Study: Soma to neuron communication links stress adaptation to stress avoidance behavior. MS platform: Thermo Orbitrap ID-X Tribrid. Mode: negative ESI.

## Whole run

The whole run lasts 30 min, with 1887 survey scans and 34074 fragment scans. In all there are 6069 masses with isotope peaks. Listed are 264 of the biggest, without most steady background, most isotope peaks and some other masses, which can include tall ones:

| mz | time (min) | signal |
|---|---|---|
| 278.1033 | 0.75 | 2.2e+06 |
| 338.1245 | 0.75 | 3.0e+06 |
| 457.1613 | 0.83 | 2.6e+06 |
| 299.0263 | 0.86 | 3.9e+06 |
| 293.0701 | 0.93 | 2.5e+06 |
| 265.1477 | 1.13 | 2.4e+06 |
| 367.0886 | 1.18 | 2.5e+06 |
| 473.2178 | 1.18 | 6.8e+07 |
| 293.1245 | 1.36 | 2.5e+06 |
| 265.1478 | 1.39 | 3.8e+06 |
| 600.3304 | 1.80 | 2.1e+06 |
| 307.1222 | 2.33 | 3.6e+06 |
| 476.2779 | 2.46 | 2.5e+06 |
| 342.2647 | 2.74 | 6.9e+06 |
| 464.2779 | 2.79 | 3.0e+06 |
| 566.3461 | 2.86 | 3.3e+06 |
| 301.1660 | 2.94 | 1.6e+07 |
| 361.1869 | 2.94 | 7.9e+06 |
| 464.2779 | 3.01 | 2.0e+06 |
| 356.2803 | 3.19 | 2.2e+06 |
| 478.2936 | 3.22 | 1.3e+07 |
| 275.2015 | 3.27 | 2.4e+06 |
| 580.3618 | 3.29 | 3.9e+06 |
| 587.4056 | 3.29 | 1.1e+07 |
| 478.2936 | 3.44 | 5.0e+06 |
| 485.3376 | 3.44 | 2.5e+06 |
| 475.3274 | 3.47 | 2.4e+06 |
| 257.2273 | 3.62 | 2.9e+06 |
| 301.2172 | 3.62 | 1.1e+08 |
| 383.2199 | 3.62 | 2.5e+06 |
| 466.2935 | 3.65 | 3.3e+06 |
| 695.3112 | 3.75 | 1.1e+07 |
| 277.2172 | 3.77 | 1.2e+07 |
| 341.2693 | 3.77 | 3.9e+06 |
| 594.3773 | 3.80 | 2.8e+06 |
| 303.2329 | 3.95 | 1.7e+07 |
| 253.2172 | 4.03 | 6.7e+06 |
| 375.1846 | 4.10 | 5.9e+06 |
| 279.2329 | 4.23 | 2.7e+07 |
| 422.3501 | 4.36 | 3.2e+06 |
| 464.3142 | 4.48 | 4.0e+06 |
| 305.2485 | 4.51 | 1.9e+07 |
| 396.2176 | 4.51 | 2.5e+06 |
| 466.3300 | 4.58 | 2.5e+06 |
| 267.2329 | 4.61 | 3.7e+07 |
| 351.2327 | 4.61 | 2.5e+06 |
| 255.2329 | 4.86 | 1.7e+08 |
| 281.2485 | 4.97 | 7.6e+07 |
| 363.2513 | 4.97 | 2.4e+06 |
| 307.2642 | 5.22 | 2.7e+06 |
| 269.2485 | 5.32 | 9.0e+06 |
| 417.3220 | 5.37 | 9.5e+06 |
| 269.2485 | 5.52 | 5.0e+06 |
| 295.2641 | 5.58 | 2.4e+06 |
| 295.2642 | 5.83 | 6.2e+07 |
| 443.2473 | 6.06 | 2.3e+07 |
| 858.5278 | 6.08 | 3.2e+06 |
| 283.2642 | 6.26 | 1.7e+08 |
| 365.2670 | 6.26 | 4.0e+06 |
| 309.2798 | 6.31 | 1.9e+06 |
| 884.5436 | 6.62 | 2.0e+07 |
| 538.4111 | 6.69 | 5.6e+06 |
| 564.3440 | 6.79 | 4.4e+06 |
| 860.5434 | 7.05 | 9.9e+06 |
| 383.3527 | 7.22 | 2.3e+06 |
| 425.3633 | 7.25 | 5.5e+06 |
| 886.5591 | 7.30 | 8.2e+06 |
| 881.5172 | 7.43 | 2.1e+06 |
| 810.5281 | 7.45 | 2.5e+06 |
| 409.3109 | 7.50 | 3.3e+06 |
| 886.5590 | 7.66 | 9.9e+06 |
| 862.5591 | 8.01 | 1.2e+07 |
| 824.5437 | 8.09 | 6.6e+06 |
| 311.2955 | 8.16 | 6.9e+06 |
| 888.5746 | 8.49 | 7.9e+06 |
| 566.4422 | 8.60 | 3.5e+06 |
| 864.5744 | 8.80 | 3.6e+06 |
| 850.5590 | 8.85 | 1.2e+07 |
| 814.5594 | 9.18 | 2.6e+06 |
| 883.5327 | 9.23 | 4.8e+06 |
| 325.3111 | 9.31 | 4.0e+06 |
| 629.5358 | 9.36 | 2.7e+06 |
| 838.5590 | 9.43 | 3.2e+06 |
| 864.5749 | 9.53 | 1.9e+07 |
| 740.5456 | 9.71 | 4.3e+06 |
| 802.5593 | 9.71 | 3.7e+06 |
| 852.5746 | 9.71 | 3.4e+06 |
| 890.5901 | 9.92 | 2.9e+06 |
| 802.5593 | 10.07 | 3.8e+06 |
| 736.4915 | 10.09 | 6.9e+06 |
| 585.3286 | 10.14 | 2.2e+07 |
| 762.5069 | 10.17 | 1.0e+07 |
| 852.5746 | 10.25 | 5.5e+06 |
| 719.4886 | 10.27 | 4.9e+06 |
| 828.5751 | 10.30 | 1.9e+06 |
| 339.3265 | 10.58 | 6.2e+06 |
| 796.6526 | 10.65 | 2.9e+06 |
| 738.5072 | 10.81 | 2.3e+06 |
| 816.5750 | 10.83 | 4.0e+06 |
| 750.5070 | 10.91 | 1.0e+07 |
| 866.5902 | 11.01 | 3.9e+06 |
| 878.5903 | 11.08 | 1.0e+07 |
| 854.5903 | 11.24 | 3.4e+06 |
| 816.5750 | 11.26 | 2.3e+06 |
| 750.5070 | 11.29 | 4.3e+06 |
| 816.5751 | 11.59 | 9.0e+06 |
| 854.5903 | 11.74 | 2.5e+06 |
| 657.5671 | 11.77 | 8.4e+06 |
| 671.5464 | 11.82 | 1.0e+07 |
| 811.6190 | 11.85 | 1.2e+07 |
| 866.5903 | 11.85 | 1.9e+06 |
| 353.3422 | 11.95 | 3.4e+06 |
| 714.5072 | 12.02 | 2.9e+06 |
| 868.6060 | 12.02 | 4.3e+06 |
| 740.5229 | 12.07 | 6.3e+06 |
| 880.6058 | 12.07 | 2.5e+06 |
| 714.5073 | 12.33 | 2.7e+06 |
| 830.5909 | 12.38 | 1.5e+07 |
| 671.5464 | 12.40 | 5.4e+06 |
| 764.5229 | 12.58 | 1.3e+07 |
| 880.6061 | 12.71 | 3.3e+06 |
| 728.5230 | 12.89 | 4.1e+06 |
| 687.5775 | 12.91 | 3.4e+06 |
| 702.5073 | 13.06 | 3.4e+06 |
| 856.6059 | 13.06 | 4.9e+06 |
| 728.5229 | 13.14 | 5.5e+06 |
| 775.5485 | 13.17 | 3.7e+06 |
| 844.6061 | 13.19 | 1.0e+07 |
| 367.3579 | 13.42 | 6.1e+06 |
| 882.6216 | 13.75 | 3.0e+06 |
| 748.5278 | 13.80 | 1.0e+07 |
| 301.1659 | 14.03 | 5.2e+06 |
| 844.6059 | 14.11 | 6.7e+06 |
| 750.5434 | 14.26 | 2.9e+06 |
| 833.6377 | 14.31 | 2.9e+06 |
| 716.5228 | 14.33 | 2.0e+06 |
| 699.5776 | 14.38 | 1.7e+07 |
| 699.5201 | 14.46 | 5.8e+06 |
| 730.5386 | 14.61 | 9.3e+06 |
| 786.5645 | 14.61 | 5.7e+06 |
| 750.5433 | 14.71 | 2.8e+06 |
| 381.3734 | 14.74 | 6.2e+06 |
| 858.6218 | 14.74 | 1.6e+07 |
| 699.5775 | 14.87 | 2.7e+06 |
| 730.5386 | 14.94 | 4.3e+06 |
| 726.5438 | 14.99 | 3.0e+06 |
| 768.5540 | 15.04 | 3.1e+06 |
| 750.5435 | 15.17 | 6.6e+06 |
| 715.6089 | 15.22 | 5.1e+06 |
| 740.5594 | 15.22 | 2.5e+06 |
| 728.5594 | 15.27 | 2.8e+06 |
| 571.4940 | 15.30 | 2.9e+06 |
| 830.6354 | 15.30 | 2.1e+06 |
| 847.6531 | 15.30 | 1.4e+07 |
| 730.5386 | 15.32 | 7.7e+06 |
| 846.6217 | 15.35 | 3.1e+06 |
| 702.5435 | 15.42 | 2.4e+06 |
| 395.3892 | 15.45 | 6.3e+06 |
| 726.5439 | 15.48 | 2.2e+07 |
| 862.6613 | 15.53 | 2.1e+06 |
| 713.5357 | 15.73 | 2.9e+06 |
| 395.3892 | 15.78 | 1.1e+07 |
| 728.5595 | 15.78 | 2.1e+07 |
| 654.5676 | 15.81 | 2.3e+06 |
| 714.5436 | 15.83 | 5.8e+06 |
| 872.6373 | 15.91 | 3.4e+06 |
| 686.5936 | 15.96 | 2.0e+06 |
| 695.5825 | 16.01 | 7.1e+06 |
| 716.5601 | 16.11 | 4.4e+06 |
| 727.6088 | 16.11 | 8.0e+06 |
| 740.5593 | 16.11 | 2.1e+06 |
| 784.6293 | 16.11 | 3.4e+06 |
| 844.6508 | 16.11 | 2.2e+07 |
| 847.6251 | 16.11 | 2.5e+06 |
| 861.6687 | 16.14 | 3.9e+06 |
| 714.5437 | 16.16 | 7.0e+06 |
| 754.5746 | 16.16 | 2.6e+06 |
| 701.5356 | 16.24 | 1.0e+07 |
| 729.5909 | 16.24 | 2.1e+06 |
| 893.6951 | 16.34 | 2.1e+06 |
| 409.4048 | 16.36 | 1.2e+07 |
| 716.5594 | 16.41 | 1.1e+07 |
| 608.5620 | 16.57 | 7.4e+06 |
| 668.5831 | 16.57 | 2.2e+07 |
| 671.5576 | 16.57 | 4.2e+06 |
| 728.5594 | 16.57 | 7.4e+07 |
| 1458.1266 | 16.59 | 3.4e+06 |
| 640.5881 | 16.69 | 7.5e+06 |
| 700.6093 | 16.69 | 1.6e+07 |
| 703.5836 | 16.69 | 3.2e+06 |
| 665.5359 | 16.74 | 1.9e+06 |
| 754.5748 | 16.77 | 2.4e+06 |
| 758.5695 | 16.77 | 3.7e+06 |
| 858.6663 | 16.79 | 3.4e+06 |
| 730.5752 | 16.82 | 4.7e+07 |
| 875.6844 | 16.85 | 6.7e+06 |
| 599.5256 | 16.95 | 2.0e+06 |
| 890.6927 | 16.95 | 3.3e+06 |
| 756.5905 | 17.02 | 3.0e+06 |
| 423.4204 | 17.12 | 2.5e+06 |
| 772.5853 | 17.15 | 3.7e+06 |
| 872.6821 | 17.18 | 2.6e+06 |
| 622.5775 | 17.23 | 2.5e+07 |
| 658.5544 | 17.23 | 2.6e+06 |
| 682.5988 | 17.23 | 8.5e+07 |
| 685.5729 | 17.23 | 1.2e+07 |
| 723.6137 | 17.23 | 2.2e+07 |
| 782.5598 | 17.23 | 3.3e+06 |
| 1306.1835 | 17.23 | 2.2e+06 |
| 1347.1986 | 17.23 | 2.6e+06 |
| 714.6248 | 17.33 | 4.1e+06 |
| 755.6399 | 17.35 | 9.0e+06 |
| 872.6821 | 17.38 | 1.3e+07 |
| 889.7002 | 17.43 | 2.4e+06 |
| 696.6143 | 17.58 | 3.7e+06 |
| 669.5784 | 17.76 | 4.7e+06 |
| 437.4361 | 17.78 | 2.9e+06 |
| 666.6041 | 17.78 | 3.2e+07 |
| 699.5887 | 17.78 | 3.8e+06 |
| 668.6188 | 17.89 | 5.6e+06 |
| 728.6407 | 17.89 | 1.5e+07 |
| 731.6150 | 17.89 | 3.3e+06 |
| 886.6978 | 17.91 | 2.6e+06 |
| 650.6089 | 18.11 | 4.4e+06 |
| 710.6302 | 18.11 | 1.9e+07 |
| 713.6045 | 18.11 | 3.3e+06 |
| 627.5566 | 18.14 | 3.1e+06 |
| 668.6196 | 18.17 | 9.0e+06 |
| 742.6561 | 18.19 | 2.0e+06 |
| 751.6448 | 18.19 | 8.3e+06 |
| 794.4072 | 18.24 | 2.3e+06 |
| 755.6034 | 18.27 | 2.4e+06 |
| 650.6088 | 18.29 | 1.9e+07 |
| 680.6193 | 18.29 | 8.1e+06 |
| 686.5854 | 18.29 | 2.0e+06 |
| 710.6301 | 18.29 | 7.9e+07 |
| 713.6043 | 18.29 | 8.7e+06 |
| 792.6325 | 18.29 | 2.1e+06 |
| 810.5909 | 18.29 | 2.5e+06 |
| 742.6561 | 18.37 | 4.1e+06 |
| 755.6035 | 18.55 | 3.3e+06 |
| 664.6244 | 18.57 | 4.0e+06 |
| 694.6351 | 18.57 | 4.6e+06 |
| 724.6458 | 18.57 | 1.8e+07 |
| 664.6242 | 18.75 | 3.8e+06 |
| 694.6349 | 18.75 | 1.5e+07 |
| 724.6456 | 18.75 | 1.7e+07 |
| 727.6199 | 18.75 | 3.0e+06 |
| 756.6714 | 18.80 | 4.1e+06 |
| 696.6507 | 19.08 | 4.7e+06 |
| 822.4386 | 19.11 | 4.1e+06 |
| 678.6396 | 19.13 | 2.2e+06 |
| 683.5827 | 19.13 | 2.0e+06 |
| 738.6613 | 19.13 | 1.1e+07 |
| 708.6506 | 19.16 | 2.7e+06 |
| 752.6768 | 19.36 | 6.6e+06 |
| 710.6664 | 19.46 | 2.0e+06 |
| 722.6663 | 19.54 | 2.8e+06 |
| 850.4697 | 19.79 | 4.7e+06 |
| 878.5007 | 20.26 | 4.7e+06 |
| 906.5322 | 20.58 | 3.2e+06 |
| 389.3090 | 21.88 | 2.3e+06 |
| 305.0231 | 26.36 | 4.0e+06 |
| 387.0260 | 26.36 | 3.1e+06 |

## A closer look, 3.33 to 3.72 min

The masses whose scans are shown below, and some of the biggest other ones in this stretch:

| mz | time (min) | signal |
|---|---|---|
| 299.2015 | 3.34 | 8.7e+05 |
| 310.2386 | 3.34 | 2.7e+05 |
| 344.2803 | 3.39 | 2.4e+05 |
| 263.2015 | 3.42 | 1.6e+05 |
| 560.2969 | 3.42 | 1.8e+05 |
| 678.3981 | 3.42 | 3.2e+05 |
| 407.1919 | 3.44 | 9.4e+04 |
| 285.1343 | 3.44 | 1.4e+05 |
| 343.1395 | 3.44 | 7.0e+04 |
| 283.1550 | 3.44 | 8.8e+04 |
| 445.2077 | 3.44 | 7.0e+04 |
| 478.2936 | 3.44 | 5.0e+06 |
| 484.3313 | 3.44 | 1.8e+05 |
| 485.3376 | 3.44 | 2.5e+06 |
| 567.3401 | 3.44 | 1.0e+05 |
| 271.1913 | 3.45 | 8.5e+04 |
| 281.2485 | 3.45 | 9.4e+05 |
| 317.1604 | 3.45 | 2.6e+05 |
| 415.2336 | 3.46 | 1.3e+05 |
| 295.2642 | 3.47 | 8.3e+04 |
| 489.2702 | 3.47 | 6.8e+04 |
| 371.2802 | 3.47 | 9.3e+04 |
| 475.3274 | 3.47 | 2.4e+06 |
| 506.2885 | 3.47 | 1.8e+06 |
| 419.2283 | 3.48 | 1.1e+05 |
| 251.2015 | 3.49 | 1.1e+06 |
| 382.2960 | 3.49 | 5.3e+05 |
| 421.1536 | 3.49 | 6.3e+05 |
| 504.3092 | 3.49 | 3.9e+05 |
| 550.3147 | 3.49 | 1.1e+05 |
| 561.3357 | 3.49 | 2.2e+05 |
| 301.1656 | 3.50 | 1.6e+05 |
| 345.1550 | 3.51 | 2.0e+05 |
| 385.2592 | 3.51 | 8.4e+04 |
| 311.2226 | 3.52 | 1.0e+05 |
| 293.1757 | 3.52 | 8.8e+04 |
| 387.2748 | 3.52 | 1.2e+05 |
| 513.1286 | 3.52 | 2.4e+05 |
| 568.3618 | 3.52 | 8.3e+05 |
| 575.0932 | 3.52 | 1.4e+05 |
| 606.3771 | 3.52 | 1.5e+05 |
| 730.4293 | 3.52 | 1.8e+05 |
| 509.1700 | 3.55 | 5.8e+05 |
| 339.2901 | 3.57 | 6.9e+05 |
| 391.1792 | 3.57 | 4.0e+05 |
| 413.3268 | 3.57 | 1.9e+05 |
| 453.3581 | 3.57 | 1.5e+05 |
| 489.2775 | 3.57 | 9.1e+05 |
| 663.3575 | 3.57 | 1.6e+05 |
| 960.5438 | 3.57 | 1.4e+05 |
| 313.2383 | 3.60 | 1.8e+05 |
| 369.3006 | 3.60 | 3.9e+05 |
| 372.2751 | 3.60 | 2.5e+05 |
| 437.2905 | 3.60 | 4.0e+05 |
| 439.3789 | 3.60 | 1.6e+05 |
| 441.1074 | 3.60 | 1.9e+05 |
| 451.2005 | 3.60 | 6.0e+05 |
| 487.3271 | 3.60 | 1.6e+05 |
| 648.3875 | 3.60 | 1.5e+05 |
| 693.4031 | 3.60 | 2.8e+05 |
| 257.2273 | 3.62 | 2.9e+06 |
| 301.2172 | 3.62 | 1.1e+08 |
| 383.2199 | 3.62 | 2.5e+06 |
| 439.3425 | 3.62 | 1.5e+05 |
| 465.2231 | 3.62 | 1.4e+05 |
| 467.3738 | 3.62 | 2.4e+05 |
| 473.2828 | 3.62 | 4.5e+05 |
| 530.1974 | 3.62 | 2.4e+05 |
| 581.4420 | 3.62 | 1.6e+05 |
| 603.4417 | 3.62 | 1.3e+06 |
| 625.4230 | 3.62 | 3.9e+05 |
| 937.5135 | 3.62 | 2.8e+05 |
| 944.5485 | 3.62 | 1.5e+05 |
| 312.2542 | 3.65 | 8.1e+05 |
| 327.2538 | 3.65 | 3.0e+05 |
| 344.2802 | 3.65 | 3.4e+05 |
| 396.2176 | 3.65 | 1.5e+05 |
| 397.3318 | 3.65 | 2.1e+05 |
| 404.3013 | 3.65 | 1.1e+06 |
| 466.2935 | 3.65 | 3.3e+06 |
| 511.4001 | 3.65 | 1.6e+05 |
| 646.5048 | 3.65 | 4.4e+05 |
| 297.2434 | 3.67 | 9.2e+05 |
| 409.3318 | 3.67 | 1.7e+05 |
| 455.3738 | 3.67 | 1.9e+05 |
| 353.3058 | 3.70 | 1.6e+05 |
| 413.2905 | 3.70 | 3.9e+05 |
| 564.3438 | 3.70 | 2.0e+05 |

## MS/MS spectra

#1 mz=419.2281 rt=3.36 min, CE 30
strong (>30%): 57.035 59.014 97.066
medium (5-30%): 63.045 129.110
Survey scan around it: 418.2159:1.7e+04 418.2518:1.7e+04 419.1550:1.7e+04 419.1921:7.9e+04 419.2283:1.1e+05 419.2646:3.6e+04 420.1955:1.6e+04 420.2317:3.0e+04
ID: Ion formula C20H35O9-; adduct and structure open.
Annotated peaks:
- 57.035 C3H5O-
- 59.014 C2H3O2-
- 63.045 C2H7O2-
- 97.066 C6H9O-

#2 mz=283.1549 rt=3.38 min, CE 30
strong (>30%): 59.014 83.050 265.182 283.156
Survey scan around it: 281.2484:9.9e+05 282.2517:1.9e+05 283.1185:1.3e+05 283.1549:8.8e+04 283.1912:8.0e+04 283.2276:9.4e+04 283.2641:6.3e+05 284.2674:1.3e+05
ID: Ion formula C15H23O5-; adduct and structure open.
Annotated peaks:
- 59.014 C2H3O2-
- 83.050 C5H7O-
- 283.156 C15H23O5- (precursor)

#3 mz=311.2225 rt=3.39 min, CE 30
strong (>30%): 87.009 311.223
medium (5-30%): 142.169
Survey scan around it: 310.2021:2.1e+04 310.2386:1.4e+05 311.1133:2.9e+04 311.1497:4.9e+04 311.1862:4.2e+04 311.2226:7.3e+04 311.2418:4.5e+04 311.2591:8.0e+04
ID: Ion formula C18H31O4-; adduct and structure open. This ion alone may not settle the call.
Annotated peaks:
- 87.009 C3H3O3-
- 311.223 C18H31O4- (precursor)

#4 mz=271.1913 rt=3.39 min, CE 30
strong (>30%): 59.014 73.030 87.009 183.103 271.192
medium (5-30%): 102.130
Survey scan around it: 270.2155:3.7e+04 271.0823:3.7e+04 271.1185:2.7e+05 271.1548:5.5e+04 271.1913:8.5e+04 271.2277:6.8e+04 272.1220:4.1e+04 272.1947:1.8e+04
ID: Ion formula C15H27O4-; adduct and structure open.
Annotated peaks:
- 59.014 C2H3O2-
- 73.030 C3H5O2-
- 87.009 C3H3O3-
- 183.103 C10H15O3-
- 271.192 C15H27O4- (precursor)

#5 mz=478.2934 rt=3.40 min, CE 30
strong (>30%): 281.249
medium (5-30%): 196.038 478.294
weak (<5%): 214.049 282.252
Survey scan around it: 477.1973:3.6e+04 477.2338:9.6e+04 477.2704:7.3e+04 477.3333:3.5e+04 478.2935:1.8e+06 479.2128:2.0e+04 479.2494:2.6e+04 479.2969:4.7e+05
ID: LPE 18:1, C23H46NO7P, [M-H]-; lysophosphatidylethanolamine by its class-specific fragments.
Annotated peaks:
- 196.038 C5H11NO5P-
- 281.249 C18H33O2-
- 478.294 C23H45NO7P- (precursor)

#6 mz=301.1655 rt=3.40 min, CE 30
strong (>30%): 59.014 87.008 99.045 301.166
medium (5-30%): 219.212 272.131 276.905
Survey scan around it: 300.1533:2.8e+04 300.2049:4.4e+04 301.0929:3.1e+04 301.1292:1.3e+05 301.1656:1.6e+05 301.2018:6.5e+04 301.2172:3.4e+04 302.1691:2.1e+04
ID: Ion formula C15H25O6-; adduct and structure open.
Annotated peaks:
- 59.014 C2H3O2-
- 87.008 C3H3O3-
- 99.045 C5H7O2-
- 301.166 C15H25O6- (precursor)

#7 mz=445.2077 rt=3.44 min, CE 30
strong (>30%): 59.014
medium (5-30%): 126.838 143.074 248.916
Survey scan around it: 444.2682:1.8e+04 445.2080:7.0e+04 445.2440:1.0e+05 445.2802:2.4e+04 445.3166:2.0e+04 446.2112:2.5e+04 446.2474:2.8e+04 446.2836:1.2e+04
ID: Best ion formula, uncertain: C21H33O10-. This scan alone may not settle the call. The spectrum may be mixed.
Annotated peaks:
- 59.014 C2H3O2-

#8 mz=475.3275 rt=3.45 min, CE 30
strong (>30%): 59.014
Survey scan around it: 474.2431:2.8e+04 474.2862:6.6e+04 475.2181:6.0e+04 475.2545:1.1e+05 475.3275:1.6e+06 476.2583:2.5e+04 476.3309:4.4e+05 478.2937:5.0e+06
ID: Best ion formula, uncertain: C25H47O8-. This scan alone may not settle the call.
Annotated peaks:
- 59.014 C2H3O2-

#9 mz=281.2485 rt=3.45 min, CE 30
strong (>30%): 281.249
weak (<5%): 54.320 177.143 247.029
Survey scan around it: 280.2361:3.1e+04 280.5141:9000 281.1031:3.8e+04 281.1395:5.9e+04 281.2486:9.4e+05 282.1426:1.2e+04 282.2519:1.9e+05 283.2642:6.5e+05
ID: Best ion formula, uncertain: C18H33O2-. This scan alone may not settle the call.

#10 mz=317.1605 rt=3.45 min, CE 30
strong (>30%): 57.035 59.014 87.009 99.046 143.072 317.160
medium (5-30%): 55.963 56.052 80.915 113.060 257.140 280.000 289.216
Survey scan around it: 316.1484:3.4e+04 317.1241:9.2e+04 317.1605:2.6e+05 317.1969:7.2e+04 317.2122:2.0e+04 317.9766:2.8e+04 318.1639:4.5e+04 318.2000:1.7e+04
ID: Ion formula C15H25O7-; adduct and structure open.
Annotated peaks:
- 57.035 C3H5O-
- 59.014 C2H3O2-
- 87.009 C3H3O3-
- 99.046 C5H7O2-
- 113.060 C6H9O2-
- 143.072 C7H11O3-
- 257.140 C13H21O5-
- 317.160 C15H25O7- (precursor)

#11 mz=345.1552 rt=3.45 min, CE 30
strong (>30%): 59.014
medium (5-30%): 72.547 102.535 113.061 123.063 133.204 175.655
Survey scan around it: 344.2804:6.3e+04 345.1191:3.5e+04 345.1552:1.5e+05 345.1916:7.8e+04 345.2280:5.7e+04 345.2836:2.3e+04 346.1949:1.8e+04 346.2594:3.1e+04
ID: Best ion formula, uncertain: C16H25O8-. The spectrum may be mixed.
Annotated peaks:
- 59.014 C2H3O2-
- 113.061 C6H9O2-

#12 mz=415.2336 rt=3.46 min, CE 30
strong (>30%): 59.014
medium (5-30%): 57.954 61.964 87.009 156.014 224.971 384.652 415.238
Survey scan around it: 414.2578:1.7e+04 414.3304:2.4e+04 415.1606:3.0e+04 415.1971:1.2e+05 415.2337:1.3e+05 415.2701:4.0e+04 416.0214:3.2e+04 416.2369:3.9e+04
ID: Ion formula C21H35O8-; adduct and structure open. This scan alone may not settle the call. The spectrum may be mixed.
Annotated peaks:
- 59.014 C2H3O2-
- 87.009 C3H3O3-
- 415.238 C21H35O8- (precursor)

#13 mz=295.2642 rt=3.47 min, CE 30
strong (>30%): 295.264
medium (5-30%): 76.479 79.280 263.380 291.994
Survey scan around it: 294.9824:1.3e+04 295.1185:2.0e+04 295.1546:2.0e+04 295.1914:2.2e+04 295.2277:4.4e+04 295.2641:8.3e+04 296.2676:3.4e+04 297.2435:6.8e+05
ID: Ion formula C19H35O2-; adduct and structure open. This scan alone may not settle the call. The spectrum may be mixed.

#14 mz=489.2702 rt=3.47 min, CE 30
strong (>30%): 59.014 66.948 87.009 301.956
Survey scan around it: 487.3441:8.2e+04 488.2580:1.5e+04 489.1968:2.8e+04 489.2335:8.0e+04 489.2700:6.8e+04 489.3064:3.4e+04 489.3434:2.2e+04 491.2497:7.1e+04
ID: Best ion formula, uncertain: C24H41O10-. This ion alone may not settle the call. The spectrum may be mixed.
Annotated peaks:
- 59.014 C2H3O2-
- 87.009 C3H3O3-

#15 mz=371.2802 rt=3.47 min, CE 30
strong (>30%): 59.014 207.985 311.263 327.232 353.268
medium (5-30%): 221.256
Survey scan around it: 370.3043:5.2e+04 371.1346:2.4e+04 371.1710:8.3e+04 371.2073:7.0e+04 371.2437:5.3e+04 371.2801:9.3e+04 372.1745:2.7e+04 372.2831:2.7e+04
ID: Best ion formula, uncertain: C21H39O5-. The spectrum may be mixed.

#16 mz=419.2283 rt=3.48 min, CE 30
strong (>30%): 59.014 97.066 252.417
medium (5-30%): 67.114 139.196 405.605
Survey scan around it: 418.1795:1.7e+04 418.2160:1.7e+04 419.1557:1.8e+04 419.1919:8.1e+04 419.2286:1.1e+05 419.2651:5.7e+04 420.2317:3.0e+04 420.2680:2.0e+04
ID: Best ion formula, uncertain: C20H35O9-. This scan alone may not settle the call. The spectrum may be mixed.
Annotated peaks:
- 59.014 C2H3O2-
- 97.066 C6H9O-

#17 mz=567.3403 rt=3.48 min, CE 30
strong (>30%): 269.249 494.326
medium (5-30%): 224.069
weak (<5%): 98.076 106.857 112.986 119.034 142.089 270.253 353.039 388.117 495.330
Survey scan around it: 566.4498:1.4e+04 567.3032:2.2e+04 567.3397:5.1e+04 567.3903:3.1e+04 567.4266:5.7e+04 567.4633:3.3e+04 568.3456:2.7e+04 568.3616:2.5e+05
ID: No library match. Candidate ion formulas, none certain: C26H52N2O9P- 0.35. The spectrum may be mixed.

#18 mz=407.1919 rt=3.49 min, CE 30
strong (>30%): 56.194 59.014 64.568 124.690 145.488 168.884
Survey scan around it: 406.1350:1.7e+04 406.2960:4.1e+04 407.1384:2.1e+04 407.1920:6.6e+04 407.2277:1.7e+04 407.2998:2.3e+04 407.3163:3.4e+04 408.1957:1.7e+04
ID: Ion formula C18H31O10-; adduct and structure open. This scan alone may not settle the call. Some main peaks are unassigned, so the spectrum may be mixed. The spectrum may be mixed.

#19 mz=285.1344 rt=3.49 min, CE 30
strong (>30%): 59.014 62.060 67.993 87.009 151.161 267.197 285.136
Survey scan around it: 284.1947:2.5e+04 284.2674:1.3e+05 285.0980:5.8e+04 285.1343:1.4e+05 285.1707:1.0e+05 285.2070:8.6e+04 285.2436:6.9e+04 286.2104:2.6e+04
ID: Best ion formula, uncertain: C14H21O6-. This scan alone may not settle the call. The spectrum may be mixed.

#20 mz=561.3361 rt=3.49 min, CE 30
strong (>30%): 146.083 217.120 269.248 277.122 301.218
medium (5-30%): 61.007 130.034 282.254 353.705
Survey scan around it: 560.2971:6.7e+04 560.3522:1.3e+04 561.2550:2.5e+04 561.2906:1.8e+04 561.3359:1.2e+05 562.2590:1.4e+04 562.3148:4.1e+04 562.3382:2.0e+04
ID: Best ion formula, uncertain: C31H49N2O5S-.
Annotated peaks:
- 130.034 C5H8NOS-
- 146.083 C6H12NO3-
- 217.120 C9H17N2O4-
- 269.248 C17H33O2-
- 277.122 C11H21N2O4S-
- 301.218 C20H29O2-
Candidates for C31H50N2O5S [M-H]-, with the chance of each:
- CCC=CCC=CCC=CCC=CCC=CCCCC(=O)OCC(C)(C)C(O)C(=O)NCCC(=O)NCCS, p=0.28
- CCC=CCC=CCC=CCC=CCC=CCCCC(=O)SCCNC(=O)CCNC(=O)C(O)C(C)(C)CO (in silico), p=0.07
- other, p=0.65

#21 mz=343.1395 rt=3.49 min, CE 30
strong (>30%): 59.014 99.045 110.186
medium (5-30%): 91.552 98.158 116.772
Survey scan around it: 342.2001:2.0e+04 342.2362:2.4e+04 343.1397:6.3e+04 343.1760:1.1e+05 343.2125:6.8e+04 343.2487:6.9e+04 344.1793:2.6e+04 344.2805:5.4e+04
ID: Ion formula C16H23O8-; adduct and structure open. This scan alone may not settle the call. The spectrum may be mixed.
Annotated peaks:
- 59.014 C2H3O2-
- 99.045 C5H7O2-

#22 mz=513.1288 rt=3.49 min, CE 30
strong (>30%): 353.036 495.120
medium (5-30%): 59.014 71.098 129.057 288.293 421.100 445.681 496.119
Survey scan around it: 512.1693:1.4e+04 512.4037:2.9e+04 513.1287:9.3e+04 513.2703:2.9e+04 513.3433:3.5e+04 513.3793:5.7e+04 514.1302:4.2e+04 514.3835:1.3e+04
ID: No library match. No formula scored well. Losses from the precursor: H2O to 495.120. The spectrum may be mixed.

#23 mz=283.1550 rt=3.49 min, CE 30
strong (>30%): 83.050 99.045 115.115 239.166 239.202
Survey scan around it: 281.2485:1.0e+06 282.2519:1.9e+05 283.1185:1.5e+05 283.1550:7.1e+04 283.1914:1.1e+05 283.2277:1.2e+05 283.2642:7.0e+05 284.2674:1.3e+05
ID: Best ion formula, uncertain: C15H23O5-. The spectrum may be mixed.

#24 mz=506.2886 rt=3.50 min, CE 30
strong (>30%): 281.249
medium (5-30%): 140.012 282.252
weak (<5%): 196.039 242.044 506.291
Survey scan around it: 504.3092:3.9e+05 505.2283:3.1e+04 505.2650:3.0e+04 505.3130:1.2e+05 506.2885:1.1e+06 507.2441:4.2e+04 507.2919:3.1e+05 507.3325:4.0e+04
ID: Likely formula C24H46NO8P ([M-H]-, ion C24H45NO8P-).
Annotated peaks:
- 140.012 C2H7NO4P-
- 281.249 C18H33O2-
- 506.291 C24H45NO8P- (precursor)
Candidates for C24H46NO8P [M-H]-, with the chance of each:
- CCCCCCCCC=CCCCCCCCC(=O)OCC(COP(=O)(O)OCCN)OC=O (in silico), p=0.15
- CCCCCCCCC=CCCCCCCCC(=O)OC(COC=O)COP(=O)(O)OCCN (in silico), p=0.08
- other, p=0.77

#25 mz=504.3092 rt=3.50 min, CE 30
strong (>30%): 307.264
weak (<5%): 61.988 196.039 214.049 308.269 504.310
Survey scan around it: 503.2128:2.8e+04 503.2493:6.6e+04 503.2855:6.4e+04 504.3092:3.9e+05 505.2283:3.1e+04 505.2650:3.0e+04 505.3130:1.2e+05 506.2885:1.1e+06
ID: lysophosphatidylethanolamine; LPE 20:2; C25H48NO7P; [M-H]-.
Annotated peaks:
- 307.264 C20H35O2-
- 504.310 C25H47NO7P- (precursor)

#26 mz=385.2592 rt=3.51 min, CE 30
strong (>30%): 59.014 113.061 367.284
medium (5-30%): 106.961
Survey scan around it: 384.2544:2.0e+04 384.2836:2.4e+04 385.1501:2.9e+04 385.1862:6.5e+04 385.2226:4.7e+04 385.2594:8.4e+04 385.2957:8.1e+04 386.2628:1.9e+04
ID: Ion formula C21H37O6-; adduct and structure open.
Annotated peaks:
- 59.014 C2H3O2-
- 113.061 C6H9O2-

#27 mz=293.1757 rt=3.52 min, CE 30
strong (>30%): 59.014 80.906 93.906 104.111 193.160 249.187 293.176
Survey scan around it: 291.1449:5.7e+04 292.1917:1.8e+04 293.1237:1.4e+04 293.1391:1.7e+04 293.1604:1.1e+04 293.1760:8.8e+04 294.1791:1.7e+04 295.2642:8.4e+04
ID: Ion formula C17H25O4-; adduct and structure open.
Annotated peaks:
- 59.014 C2H3O2-
- 193.160 C13H21O-
- 249.187 C16H25O2-
- 293.176 C17H25O4- (precursor)

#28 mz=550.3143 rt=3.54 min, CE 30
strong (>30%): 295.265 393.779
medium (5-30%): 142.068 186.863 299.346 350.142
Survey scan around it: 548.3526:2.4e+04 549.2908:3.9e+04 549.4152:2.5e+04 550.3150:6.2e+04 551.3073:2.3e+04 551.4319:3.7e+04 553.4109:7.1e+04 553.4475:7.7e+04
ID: Comes out with scan 25, and the two masses fit one molecule, C25H48NO7P, as [M-H]- there and [M+HCOO]- here. The ion is then C26H49NO9P-.

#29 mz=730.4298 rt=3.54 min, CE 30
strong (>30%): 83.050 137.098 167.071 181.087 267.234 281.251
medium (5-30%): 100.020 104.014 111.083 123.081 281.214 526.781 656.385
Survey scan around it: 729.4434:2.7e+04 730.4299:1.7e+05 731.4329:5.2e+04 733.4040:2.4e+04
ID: Best ion formula, uncertain: C37H65NO11P-.
Annotated peaks:
- 83.050 C5H7O-
- 123.081 C8H11O-
- 137.098 C9H13O-
- 167.071 C9H11O3-
- 181.087 C10H13O3-
- 281.214 C20H27N-•

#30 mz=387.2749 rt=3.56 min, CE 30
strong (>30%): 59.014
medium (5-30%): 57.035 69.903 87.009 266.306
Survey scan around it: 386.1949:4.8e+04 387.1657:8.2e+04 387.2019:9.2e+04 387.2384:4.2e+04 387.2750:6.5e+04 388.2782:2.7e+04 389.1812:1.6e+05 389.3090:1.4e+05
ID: Ion formula C21H39O6-; adduct and structure open.
Annotated peaks:
- 57.035 C3H5O-
- 59.014 C2H3O2-
- 87.009 C3H3O3-

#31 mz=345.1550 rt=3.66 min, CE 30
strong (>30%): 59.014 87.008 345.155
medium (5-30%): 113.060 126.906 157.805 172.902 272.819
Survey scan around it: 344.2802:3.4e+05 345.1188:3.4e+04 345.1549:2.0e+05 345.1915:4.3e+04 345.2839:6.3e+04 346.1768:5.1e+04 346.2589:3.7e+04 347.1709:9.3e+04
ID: Ion formula C16H25O8-; adduct and structure open.
Annotated peaks:
- 59.014 C2H3O2-
- 87.008 C3H3O3-
- 113.060 C6H9O2-
- 345.155 C16H25O8- (precursor)

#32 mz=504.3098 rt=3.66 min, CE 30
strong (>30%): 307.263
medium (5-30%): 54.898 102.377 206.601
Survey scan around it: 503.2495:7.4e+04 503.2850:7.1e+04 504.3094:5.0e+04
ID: Ion formula C25H47NO7P-; adduct and structure open. This scan alone may not settle the call.

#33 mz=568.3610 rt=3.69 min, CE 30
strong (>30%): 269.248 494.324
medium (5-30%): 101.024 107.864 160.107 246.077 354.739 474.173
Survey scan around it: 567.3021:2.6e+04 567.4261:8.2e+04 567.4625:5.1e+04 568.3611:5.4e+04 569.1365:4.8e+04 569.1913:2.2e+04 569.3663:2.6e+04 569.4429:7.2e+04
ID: Ion formula C27H55NO9P-; adduct and structure open.
Annotated peaks:
- 101.024 C4H5O3-
- 246.077 C13H12NO4-
- 269.248 C17H33O2-
- 494.324 C24H49NO7P-

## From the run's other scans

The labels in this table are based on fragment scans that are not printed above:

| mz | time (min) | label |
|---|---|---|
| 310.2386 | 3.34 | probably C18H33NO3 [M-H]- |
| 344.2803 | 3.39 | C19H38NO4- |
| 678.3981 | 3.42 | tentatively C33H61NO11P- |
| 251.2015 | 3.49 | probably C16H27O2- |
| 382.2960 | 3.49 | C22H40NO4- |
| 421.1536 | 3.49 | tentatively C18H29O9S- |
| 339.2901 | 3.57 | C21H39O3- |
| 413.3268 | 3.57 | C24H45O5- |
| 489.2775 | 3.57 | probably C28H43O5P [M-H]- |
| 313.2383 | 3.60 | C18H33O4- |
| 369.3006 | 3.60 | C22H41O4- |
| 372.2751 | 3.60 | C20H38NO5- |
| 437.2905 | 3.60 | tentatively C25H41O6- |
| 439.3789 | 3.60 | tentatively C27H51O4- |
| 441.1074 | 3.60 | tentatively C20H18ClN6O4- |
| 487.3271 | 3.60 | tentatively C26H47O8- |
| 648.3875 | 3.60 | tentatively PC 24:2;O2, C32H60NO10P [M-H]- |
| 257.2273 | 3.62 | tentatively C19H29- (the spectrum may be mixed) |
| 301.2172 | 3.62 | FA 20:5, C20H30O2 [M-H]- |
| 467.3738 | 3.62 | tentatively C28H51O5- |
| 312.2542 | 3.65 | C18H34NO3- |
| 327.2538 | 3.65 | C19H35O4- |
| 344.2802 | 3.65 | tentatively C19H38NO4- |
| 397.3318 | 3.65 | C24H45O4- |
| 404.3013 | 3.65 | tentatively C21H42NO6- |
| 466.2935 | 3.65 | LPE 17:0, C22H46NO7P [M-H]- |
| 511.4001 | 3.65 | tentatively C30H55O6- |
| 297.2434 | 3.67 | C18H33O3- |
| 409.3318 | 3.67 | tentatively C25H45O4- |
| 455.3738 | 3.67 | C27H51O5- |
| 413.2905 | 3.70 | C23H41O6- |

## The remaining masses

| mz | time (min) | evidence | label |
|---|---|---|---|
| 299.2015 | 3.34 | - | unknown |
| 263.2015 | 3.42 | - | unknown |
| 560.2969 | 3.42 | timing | probably [M-H+CH3COONa]- of the molecule that gives 478.2936 (LPE 18:1) |
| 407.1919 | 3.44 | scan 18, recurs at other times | probably C18H31O10- (the spectrum may be mixed) (perhaps background, or a peak's tail) |
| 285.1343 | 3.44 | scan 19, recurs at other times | tentatively C14H21O6- (the spectrum may be mixed) (perhaps background, or a peak's tail) |
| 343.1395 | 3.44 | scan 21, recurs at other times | probably C16H23O8- (the spectrum may be mixed) (perhaps background, or a peak's tail) |
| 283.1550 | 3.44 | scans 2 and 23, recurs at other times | C15H23O5- (perhaps background, or a peak's tail) |
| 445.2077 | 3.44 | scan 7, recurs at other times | tentatively C21H33O10- (the spectrum may be mixed) (perhaps background, or a peak's tail) |
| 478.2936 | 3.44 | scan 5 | LPE 18:1, C23H46NO7P [M-H]- |
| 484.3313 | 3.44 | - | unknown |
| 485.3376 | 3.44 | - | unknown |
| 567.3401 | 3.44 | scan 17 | unknown |
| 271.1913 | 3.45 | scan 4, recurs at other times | C15H27O4- (perhaps background, or a peak's tail) |
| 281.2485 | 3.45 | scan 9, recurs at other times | tentatively C18H33O2- (perhaps background, or a peak's tail) |
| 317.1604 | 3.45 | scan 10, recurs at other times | C15H25O7- (perhaps background, or a peak's tail) |
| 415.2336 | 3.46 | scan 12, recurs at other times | probably C21H35O8- (the spectrum may be mixed) (perhaps background, or a peak's tail) |
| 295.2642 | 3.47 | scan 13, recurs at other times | probably C19H35O2- (the spectrum may be mixed) (perhaps background, or a peak's tail) |
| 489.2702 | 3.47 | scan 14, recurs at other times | tentatively C24H41O10- (the spectrum may be mixed) (perhaps background, or a peak's tail) |
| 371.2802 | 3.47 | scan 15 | tentatively C21H39O5- (the spectrum may be mixed) |
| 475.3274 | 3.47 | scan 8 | tentatively C25H47O8- |
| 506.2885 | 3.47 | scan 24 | probably C24H46NO8P [M-H]- |
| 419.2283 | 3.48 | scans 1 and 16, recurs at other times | C20H35O9- (perhaps background, or a peak's tail) |
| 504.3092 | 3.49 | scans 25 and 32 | LPE 20:2, C25H48NO7P [M-H]- |
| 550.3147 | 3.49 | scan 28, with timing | probably [M+HCOO]- of the molecule that gives 504.3092 (LPE 20:2) |
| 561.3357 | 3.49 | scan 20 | tentatively C31H49N2O5S- |
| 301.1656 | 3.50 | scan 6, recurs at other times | C15H25O6- (perhaps background, or a peak's tail) |
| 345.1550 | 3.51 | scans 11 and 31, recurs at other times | tentatively C16H25O8- (the spectrum may be mixed) (perhaps background, or a peak's tail) |
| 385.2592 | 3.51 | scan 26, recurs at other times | C21H37O6- (perhaps background, or a peak's tail) |
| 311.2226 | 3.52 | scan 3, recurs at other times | probably C18H31O4- (perhaps background, or a peak's tail) |
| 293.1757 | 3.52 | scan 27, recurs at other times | C17H25O4- (perhaps background, or a peak's tail) |
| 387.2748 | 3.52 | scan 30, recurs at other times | C21H39O6- (perhaps background, or a peak's tail) |
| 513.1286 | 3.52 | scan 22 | unknown |
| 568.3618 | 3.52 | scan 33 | C27H55NO9P- |
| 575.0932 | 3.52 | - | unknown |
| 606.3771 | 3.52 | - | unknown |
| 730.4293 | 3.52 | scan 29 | tentatively C37H65NO11P- |
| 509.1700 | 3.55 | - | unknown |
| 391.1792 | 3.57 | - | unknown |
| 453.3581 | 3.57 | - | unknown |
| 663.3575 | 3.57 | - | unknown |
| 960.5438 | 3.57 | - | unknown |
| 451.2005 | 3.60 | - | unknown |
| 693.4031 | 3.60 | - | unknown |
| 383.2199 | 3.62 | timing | probably [M-H+CH3COONa]- of the molecule that gives 301.2172 (FA 20:5) |
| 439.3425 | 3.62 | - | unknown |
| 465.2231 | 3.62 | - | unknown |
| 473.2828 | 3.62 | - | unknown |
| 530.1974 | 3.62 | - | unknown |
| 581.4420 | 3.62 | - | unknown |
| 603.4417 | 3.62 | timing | probably [2M-H]- of the molecule that gives 301.2172 (FA 20:5) |
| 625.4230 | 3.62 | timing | probably [2M+Na-2H]- of the molecule that gives 301.2172 (FA 20:5) |
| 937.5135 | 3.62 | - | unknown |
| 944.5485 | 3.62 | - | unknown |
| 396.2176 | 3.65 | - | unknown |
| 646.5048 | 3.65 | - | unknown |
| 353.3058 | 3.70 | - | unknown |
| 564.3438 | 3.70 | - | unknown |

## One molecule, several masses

- At 3.44 min, 2 masses probably come from one molecule, LPE 18:1 (C23H46NO7P): 478.2936 [M-H]- and 560.2969 [M-H+CH3COONa]-.
- At 3.49 min, 2 masses probably come from one molecule, LPE 20:2 (C25H48NO7P): 504.3092 [M-H]- and 550.3147 [M+HCOO]-.
- At 3.62 min, 4 masses probably come from one molecule, FA 20:5 (C20H30O2): 301.2172 [M-H]-, 383.2199 [M-H+CH3COONa]-, 603.4417 [2M-H]- and 625.4230 [2M+Na-2H]-.